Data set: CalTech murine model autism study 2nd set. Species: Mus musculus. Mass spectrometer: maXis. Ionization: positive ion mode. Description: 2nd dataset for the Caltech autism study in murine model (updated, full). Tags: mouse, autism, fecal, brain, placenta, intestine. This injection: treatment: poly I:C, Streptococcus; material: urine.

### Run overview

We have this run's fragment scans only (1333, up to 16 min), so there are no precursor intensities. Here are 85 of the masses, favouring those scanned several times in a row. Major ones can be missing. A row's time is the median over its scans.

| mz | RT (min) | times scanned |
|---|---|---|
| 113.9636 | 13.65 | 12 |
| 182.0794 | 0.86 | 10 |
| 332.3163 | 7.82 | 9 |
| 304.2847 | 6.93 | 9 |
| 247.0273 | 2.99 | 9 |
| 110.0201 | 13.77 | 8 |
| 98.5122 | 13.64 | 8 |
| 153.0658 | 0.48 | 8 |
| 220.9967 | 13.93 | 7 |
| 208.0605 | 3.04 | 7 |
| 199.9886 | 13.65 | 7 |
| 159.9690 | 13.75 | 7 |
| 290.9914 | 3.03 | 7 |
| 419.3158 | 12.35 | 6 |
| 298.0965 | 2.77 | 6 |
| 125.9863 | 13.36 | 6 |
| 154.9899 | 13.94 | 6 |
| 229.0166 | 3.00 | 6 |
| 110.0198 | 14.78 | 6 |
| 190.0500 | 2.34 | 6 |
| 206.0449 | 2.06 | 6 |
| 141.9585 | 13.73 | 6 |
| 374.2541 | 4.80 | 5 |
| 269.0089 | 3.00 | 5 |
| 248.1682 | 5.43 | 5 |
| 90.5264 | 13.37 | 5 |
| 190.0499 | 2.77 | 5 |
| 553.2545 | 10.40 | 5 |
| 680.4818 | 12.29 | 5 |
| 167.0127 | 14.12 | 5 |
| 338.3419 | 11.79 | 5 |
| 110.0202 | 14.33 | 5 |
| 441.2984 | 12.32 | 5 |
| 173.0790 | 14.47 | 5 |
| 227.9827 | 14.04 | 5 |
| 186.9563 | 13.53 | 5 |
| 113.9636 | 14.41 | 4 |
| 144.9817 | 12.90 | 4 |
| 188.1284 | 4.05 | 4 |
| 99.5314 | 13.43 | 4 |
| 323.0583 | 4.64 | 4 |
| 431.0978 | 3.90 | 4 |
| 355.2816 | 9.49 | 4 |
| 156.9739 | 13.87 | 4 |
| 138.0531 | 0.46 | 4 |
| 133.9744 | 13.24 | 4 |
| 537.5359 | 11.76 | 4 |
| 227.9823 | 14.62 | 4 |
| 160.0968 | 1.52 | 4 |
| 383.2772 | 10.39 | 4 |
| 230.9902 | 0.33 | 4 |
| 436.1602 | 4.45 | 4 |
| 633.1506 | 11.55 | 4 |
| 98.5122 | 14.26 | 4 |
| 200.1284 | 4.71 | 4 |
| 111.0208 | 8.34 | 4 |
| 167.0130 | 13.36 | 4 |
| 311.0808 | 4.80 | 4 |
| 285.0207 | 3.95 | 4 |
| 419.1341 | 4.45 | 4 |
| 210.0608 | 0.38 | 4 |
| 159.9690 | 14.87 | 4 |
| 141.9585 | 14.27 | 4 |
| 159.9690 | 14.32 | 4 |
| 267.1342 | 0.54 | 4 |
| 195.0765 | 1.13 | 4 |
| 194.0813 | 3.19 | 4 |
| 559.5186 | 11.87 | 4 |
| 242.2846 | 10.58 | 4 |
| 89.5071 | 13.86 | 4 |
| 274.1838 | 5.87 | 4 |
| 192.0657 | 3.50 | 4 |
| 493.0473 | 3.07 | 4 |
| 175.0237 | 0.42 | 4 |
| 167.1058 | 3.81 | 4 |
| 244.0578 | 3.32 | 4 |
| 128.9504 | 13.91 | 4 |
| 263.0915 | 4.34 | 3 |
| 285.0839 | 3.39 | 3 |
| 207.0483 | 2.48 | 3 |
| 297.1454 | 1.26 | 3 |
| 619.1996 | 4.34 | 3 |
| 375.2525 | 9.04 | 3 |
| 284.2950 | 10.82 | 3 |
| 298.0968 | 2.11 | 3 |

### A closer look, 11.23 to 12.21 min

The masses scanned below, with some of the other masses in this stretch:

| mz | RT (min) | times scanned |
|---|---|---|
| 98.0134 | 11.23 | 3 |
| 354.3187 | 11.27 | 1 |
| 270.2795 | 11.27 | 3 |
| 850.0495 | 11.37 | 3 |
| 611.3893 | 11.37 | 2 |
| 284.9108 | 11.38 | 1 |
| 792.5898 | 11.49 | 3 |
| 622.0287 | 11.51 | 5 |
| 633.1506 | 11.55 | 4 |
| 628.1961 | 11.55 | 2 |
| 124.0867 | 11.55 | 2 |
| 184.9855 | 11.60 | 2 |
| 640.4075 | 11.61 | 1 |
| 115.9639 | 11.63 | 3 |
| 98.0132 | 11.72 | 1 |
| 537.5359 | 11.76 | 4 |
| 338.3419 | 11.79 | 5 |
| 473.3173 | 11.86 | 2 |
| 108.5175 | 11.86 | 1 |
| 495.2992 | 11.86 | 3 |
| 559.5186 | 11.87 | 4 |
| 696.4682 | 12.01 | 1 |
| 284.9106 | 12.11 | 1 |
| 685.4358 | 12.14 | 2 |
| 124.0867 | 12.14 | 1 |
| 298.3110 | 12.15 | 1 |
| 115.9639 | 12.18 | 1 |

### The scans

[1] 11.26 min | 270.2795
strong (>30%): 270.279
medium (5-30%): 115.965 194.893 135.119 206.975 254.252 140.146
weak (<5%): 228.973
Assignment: Ion formula probably C17H36NO+. This scan alone may not settle the call.

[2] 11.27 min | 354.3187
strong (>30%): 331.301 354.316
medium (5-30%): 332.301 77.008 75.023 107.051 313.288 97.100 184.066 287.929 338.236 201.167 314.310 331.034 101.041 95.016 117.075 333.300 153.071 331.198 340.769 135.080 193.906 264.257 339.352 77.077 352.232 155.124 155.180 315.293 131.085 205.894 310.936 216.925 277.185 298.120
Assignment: Not annotated.

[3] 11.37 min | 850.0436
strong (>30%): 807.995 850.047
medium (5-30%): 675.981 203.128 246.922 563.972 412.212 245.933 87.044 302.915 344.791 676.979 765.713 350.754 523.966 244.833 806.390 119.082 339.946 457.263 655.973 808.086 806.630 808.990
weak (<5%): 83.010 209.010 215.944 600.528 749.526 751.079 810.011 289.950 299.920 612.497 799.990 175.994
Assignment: Neutral losses: C3H6 to 807.995.

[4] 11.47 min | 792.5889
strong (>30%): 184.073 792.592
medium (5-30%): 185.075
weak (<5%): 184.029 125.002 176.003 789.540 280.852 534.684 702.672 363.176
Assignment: [M+H]+ of PC O-38:6, C46H82NO7P (rule-based lipid annotation).
Annotated peaks:
m/z 184.073 C5H15NO4P+
m/z 792.592 precursor

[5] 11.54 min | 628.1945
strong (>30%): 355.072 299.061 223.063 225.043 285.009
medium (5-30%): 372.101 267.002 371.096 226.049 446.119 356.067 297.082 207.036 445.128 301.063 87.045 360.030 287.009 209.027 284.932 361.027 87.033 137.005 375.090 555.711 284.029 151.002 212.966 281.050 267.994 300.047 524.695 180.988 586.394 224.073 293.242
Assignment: Reads as siloxane background ion. This scan alone may not settle the call.

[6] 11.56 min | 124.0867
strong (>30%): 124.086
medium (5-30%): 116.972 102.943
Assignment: Ion formula probably C6H10N3+. This scan alone may not settle the call.

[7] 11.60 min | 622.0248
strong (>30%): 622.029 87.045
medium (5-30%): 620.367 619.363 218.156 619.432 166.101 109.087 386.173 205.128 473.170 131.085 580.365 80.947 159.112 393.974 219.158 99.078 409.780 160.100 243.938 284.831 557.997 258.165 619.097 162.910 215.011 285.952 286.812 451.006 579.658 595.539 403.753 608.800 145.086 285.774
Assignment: Unassigned.

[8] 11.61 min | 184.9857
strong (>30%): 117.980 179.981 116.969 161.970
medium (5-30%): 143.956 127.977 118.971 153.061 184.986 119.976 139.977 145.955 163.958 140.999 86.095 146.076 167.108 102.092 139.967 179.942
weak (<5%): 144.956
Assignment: Reads as inorganic or metal-containing ion.

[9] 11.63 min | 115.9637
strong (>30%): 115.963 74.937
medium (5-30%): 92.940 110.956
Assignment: Reads as inorganic or metal-containing ion. This scan alone may not settle the call.

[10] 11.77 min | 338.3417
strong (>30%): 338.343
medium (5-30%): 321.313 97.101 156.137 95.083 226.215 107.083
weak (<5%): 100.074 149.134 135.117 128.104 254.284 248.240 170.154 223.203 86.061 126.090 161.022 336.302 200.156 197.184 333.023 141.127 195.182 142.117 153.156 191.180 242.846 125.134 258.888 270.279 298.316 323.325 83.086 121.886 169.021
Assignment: Tentatively the lipid FA 22:1 amide (C22H43NO, [M+H]+).

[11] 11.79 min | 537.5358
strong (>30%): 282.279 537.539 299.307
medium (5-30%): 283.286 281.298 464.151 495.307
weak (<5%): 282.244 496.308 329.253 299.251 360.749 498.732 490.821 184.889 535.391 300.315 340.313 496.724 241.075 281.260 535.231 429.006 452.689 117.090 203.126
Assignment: Ion C34H69N2O2+, likely [M+H]+ of C34H68N2O2; structure open.
Ranked candidates for C34H68N2O2 [M+H]+:
0.56 N-[2-(hexadecanoylamino)ethyl]hexadecanamide, CCCCCCCCCCCCCCCC(=O)NCCNC(=O)CCCCCCCCCCCCCCC
0.44 other
Annotated peaks:
m/z 282.244 C17H32NO2+
m/z 282.279 C18H36NO+
m/z 299.307 C18H39N2O+
m/z 537.539 precursor

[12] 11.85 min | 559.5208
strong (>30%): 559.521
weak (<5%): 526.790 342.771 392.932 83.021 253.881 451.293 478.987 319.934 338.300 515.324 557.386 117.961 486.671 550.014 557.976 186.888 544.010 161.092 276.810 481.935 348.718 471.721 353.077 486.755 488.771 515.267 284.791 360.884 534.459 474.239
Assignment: Ion formula probably C34H68N2NaO2+. This ion alone may not settle the call.

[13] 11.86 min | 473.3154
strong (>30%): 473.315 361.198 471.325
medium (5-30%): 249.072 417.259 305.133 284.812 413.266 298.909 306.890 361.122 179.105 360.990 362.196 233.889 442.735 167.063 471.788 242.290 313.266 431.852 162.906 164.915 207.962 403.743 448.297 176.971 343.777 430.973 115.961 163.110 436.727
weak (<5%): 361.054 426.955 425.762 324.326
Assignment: Ion formula probably C29H46O3P+. This scan alone may not settle the call.

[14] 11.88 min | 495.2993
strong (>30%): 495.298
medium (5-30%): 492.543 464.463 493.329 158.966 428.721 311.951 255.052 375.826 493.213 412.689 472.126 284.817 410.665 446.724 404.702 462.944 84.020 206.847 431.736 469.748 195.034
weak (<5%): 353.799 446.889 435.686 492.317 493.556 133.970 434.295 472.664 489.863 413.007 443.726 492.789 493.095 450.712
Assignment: Ion formula C29H45NaO3P+; adduct and structure open. This ion alone may not settle the call.

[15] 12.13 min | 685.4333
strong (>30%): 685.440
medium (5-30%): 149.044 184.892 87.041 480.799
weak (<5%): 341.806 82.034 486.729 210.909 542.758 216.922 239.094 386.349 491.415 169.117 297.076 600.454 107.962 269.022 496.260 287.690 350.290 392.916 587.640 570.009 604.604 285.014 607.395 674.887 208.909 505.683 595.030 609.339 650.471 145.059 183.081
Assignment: Ion formula probably C42H63NaO4P+. This ion alone may not settle the call.

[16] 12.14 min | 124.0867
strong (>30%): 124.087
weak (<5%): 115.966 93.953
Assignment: Ion formula C6H10N3+; adduct and structure open. This scan alone may not settle the call.

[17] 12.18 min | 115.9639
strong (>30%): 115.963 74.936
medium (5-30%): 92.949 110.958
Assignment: Reads as inorganic or metal-containing ion.

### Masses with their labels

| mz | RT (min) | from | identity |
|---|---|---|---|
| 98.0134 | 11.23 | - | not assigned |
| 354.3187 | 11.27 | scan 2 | not assigned |
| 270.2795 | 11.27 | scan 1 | tentatively C17H36NO+ |
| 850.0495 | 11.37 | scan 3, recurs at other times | not assigned (perhaps background, or a peak's tail) |
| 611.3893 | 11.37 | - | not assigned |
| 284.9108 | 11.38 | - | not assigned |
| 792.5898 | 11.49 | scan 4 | PC O-38:6, C46H82NO7P [M+H]+ |
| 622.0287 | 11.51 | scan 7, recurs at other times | not assigned (perhaps background, or a peak's tail) |
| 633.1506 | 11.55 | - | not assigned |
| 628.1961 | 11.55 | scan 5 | probably a siloxane background ion |
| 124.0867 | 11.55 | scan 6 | tentatively C6H10N3+ |
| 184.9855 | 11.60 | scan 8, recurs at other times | probably an inorganic or metal-containing ion (perhaps background, or a peak's tail) |
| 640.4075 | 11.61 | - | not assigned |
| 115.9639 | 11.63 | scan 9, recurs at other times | probably an inorganic or metal-containing ion (perhaps background, or a peak's tail) |
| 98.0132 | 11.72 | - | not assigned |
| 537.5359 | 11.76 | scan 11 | probably C34H68N2O2 [M+H]+ |
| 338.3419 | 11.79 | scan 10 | tentatively FA 22:1 amide, C22H43NO [M+H]+, usually a lab contaminant |
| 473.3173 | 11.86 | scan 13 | tentatively C29H46O3P+ |
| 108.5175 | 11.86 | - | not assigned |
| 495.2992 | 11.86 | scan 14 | probably C29H45NaO3P+ |
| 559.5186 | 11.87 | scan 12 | tentatively C34H68N2NaO2+ |
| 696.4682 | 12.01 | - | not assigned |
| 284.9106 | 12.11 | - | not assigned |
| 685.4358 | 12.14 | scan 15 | tentatively C42H63NaO4P+ |
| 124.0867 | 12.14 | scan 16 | probably C6H10N3+ |
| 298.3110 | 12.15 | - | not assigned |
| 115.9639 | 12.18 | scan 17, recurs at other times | probably an inorganic or metal-containing ion (perhaps background, or a peak's tail) |